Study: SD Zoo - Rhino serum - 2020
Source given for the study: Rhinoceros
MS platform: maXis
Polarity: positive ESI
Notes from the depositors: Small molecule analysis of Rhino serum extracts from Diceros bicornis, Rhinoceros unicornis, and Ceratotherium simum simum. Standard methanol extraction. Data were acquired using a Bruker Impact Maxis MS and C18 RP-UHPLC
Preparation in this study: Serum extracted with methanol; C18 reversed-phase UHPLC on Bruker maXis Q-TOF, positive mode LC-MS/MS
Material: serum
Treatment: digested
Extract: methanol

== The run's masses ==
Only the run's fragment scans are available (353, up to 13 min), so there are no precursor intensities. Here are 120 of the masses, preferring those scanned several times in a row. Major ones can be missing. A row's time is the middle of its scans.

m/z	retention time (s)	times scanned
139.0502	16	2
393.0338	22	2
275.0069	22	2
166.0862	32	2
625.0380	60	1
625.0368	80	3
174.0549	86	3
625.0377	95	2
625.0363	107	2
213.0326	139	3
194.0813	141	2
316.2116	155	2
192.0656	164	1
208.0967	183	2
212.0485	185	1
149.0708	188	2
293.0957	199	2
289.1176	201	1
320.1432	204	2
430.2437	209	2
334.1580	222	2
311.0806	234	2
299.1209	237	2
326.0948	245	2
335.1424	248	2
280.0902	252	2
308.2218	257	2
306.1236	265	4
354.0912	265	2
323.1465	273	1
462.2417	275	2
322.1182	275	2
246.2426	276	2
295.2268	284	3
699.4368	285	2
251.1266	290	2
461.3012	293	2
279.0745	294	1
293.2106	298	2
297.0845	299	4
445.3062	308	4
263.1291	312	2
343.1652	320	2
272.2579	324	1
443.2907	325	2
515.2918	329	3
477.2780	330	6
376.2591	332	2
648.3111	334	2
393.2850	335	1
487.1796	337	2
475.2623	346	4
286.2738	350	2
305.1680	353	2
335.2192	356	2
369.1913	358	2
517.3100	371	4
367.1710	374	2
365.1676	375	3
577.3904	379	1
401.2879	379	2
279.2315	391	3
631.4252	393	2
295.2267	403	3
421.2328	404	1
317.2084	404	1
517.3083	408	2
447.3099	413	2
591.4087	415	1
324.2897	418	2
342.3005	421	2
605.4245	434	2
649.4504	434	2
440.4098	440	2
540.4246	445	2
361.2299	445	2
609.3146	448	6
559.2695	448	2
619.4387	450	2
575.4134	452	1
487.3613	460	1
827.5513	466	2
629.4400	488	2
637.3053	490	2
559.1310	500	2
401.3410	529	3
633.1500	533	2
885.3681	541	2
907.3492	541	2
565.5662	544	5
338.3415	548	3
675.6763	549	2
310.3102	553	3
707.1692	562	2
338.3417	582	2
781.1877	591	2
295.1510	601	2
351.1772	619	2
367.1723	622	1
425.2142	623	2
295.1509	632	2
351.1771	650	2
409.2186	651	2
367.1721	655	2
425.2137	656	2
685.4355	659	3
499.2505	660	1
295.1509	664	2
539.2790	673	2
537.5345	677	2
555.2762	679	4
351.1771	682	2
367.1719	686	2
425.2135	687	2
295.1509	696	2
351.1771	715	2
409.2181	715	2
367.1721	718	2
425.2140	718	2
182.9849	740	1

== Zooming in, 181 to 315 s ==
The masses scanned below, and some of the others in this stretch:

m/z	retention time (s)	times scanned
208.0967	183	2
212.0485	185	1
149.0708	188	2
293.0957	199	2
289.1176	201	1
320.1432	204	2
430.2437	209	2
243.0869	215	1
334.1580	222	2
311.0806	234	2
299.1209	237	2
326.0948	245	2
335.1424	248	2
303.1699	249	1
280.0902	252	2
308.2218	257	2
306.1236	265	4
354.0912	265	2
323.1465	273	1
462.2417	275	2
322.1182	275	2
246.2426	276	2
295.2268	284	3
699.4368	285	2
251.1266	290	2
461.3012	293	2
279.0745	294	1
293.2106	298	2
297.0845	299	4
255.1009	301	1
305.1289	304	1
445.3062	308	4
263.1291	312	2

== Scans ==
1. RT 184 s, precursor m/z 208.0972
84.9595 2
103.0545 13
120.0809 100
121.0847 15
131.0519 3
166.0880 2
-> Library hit: N-acetylphenylalanine; C11H13NO3; [M+H]+; CC(=O)NC(Cc1ccccc1)C(=O)O.
Peaks:
  103.0545 C8H7+
  120.0809 C8H10N+ phenylalanine immonium

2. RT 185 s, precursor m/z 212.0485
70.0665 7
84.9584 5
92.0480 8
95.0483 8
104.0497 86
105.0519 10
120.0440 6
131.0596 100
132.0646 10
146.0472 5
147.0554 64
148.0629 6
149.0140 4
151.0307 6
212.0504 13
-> C8H10N3O2S+; most likely C8H9N3O2S as [M+H]+. No structure assigned. Estimated probability 0.96.
Candidates for C8H9N3O2S [M+H]+, with the chance of each:
  Cc1ccc2nc(S(N)(=O)=O)[nH]c2c1 (in silico), p=0.15
  2-amino-1H-indole-3-sulfonamide, Nc1[nH]c2ccccc2c1S(N)(=O)=O, p=0.07
  4-methyl-1H-benzimidazole-2-sulfonamide, Cc1cccc2[nH]c(S(N)(=O)=O)nc12, p=0.05
  none of these, p=0.73
Peaks:
  95.0483 C6H7O+
  104.0497 C7H6N+
  120.0440 C7H6NO+ (CH4N2OS lost)
  131.0596 C8H7N2+ (H3NO2S lost)
  147.0554 C8H7N2O+ (H3NOS lost)
  212.0504 C8H10N3O2S+ (precursor)

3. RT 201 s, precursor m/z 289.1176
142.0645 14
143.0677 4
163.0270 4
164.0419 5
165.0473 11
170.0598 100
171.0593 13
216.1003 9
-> Tentative formulas, best first: C15H17N2O4+, score 0.27.

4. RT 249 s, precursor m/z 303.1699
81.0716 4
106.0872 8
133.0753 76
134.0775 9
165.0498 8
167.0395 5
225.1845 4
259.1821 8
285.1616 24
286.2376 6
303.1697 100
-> C17H23N2O3+; most likely C17H22N2O3 as [M+H]+. No structure assigned. Estimated probability 0.71.
Peaks:
  106.0872 C4H12NO2+
  133.0753 C8H9N2+
  303.1697 C17H23N2O3+ (precursor)

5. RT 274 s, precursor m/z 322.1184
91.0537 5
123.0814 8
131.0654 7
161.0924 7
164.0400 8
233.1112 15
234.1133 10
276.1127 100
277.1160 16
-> Best ion formula, uncertain: C18H16N3O3+. Estimated probability 0.66.
Peaks:
  91.0537 C7H7+
  123.0814 C8H11O+
  276.1127 C17H14N3O+ (CH2O2 lost)

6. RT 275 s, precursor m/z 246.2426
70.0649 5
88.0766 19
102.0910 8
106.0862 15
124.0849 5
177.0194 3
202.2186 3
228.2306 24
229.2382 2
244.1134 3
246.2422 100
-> Composition C14H32NO2+; not identified further. This scan alone may not settle the call. Estimated probability 0.98.

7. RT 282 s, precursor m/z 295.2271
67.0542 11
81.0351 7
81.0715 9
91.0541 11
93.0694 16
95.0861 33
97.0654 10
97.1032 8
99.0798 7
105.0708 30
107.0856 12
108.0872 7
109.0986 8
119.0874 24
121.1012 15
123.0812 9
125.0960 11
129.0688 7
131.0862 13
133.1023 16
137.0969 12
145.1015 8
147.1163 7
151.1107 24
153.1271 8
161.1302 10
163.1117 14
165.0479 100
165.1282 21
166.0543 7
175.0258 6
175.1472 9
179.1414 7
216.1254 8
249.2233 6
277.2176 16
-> Composition C18H31O3+; not identified further. Estimated probability 1.00.
Peaks:
  67.0542 C5H7+
  91.0541 C7H7+
  93.0694 C7H9+
  95.0861 C7H11+
  97.0654 C6H9O+
  99.0798 C6H11O+
  105.0708 C8H9+
  107.0856 C8H11+
  121.1012 C9H13+
  123.0812 C8H11O+
  125.0960 C8H13O+
  131.0862 C10H11+
  137.0969 C9H13O+
  145.1015 C11H13+
  147.1163 C11H15+
  153.1271 C10H17O+
  163.1117 C11H15O+
  165.1282 C11H17O+

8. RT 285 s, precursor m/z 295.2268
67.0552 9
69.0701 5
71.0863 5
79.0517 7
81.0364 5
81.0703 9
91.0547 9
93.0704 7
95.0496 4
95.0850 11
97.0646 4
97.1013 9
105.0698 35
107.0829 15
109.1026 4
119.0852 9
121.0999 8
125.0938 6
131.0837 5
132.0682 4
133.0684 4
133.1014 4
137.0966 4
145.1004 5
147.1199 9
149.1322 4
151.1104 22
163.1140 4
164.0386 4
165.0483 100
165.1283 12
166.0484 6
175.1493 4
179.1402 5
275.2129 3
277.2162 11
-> Composition C18H31O3+; not identified further. This scan alone may not settle the call. Much of the strong signal is not assigned to this ion.

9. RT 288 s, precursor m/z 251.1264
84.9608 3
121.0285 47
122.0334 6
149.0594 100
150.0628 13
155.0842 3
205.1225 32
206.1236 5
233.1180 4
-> C14H19O4+; most likely C14H18O4 as [M+H]+. No structure assigned. Estimated probability 0.98. Class: Organooxygen compounds.
Peaks:
  121.0285 C7H5O2+
  149.0594 C9H9O2+
  205.1225 C13H17O2+ (CH2O2 lost)
  233.1180 C14H17O3+ (H2O lost)

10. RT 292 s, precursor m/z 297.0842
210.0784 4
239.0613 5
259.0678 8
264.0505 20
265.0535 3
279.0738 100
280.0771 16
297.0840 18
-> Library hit: Flunixin; C14H11F3N2O2; [M+H]+; c1ccc(C(F)(F)F)c(C)c1Nc1ncccc1C(=O)O. Compound class: Benzenoids / Benzene and substituted derivatives.
Peaks:
  259.0678 C14H9F2N2O+
  264.0505 C13H7F3N2O+•
  279.0738 C14H10F3N2O+ (H2O lost)
  297.0840 C14H12F3N2O2+ (precursor)

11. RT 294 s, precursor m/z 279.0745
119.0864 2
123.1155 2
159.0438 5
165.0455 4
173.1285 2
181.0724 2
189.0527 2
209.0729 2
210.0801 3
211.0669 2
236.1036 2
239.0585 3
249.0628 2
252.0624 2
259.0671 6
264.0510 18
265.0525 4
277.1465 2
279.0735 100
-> Composition C14H10F3N2O+; not identified further. Estimated probability 0.96.
Peaks:
  249.0628 C13H8F3N2+ (CH2O lost)
  252.0624 C13H9F3NO+ (HCN lost)
  259.0671 C14H9F2N2O+ (HF lost)
  264.0510 C13H7F3N2O+•
  279.0735 C14H10F3N2O+ (precursor)

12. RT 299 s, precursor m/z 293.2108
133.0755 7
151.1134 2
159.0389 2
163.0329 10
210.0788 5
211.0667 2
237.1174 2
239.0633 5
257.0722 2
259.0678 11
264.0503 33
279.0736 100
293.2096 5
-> Composition C18H29O3+; not identified further. This scan alone may not settle the call. Much of the strong signal is not assigned to this ion.

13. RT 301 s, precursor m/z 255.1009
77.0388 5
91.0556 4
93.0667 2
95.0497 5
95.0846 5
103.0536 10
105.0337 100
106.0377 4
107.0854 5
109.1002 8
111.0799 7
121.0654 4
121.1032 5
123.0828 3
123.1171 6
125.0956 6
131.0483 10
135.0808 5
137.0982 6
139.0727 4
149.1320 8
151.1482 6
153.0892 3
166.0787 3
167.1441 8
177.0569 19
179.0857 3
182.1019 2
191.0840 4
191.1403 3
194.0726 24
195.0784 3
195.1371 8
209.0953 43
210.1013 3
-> Best structure, with high confidence: Ketoprofen, CC(C(=O)O)c1cccc(C(=O)c2ccccc2)c1 (C16H14O3, [M+H]+). Estimated probability 0.99.
Candidates for C16H14O3 [M+H]+, with the chance of each:
  Ketoprofen, CC(C(=O)O)c1cccc(C(=O)c2ccccc2)c1, p=0.99
  none of these, p=0.01
Peaks:
  77.0388 C6H5+ phenyl
  95.0497 C6H7O+
  103.0536 C8H7+
  105.0337 C7H5O+ benzoyl
  107.0854 C8H11+
  131.0483 C9H7O+
  135.0808 C9H11O+
  194.0726 C14H10O+•
  209.0953 C15H13O+ (CH2O2 lost)

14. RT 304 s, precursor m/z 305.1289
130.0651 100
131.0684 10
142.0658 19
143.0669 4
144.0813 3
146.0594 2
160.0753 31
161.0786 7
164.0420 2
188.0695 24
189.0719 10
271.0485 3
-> C19H17N2O2+; most likely C19H16N2O2 as [M+H]+. No structure assigned. Estimated probability 0.98. Class: Indoles and derivatives.
Candidates for C19H16N2O2 [M+H]+, with the chance of each:
  O=C(Cc1c[nH]c2ccccc12)OCc1c[nH]c2ccccc12 (in silico), p=0.17
  2-(Indol-3-ylmethyl)indol-3-ylacetic acid, O=C(O)Cc1c(Cc2c[nH]c3ccccc23)[nH]c2ccccc12, p=0.11
  none of these, p=0.72
Peaks:
  130.0651 C9H8N+
  142.0658 C10H8N+
  160.0753 C10H10NO+

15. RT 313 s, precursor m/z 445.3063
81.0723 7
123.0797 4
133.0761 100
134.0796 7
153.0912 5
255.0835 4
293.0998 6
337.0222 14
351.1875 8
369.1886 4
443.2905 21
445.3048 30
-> Small ions: 133.0761 C8H9N2+. Tentative formulas, best first: C26H41N2O4+, score 0.10.

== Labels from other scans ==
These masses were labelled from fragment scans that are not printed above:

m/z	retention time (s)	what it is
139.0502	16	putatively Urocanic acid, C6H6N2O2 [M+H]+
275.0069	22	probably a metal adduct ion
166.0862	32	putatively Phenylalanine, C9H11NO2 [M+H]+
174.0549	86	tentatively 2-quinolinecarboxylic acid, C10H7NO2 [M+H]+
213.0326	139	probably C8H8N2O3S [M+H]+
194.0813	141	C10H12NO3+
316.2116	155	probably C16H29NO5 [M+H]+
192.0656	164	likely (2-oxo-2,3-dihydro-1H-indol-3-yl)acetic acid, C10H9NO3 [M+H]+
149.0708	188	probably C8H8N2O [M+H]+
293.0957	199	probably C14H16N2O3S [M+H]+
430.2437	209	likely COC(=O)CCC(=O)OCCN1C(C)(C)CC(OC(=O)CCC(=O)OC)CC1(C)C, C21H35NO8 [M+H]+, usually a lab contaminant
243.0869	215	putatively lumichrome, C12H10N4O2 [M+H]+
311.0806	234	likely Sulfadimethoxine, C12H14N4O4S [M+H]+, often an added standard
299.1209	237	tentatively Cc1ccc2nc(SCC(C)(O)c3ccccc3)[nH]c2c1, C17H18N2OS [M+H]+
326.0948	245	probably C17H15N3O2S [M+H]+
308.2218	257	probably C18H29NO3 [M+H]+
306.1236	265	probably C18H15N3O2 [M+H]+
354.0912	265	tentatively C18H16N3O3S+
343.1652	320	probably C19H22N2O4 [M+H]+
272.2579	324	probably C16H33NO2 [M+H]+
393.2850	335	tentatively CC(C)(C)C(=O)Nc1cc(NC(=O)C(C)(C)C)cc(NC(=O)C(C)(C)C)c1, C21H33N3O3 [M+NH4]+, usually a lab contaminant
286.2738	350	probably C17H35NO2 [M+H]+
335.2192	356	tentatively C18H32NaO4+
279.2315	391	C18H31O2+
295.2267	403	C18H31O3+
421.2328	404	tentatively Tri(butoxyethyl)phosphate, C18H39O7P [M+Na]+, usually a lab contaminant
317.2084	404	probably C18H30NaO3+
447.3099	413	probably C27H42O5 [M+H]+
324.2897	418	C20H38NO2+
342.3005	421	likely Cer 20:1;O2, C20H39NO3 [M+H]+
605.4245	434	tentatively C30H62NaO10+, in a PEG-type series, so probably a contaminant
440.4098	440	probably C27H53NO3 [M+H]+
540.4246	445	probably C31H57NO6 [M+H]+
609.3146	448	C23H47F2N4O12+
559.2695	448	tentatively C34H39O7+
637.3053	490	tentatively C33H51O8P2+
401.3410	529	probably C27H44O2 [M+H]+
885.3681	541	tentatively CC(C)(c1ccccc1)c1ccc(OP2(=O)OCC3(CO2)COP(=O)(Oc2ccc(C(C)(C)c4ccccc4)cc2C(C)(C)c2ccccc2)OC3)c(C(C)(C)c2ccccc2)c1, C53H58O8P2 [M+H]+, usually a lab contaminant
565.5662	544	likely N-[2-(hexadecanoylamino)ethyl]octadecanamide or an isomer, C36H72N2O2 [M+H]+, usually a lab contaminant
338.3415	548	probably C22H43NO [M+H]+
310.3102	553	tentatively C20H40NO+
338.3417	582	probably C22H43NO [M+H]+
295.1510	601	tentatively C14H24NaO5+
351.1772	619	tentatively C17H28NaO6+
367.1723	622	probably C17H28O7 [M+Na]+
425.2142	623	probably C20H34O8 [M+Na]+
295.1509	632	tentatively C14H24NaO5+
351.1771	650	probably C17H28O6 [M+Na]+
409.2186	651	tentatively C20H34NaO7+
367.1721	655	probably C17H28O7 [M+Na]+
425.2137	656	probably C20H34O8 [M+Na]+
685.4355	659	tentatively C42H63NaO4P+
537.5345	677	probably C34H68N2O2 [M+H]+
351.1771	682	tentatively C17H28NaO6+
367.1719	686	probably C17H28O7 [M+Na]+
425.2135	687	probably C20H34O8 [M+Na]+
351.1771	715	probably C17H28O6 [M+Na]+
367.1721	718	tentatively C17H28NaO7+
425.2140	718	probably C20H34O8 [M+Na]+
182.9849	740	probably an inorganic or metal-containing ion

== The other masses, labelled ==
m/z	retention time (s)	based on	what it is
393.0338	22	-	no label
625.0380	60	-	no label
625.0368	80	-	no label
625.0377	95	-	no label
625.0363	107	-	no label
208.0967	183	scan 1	putatively N-acetylphenylalanine, C11H13NO3 [M+H]+
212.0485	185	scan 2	probably C8H9N3O2S [M+H]+
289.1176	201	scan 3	no label
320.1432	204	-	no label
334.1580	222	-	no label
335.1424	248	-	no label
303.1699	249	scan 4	probably C17H22N2O3 [M+H]+
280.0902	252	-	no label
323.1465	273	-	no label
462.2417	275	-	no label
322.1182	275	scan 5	tentatively C18H16N3O3+
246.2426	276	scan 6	probably C14H32NO2+
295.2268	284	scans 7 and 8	C18H31O3+
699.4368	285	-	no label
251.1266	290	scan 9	probably C14H18O4 [M+H]+
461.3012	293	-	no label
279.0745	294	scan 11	C14H10F3N2O+
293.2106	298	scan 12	probably C18H29O3+ (the spectrum may be mixed)
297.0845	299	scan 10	putatively Flunixin, C14H11F3N2O2 [M+H]+
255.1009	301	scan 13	Ketoprofen, C16H14O3 [M+H]+
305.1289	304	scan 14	probably C19H16N2O2 [M+H]+
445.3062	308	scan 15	no label
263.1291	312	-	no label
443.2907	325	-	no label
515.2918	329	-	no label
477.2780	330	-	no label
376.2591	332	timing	probably [M+H]+ of the molecule that gives 393.2850 (C21H33N3O3), usually a lab contaminant
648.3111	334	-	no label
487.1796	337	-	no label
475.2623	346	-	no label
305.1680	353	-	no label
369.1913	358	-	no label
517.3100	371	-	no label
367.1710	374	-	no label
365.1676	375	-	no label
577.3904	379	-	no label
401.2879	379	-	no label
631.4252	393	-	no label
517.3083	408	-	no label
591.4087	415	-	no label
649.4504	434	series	likely a PEG-type polymer or detergent, in a series 44.026 Da apart in neutral mass
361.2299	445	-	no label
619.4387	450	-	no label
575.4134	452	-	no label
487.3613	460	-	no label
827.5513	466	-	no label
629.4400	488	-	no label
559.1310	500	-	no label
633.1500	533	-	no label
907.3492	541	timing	probably [M+Na]+ of the molecule that gives 885.3681 (C53H58O8P2), usually a lab contaminant
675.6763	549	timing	probably [2M+H]+ of the molecule that gives 338.3415 (C22H43NO)
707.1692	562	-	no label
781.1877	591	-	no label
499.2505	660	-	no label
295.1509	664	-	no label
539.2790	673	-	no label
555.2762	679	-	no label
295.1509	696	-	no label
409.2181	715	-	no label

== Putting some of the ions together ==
- At 335 s, 2 masses probably come from one molecule, tentatively CC(C)(C)C(=O)Nc1cc(NC(=O)C(C)(C)C)cc(NC(=O)C(C)(C)C)c1 (C21H33N3O3), usually a lab contaminant: 393.2850 [M+NH4]+ and 376.2591 [M+H]+.
- At 541 s, 2 masses probably come from one molecule, tentatively CC(C)(c1ccccc1)c1ccc(OP2(=O)OCC3(CO2)COP(=O)(Oc2ccc(C(C)(C)c4ccccc4)cc2C(C)(C)c2ccccc2)OC3)c(C(C)(C)c2ccccc2)c1 (C53H58O8P2), usually a lab contaminant: 885.3681 [M+H]+ and 907.3492 [M+Na]+.
- At 548 s, 2 masses probably come from one molecule, C22H43NO: 338.3415 [M+H]+ and 675.6763 [2M+H]+.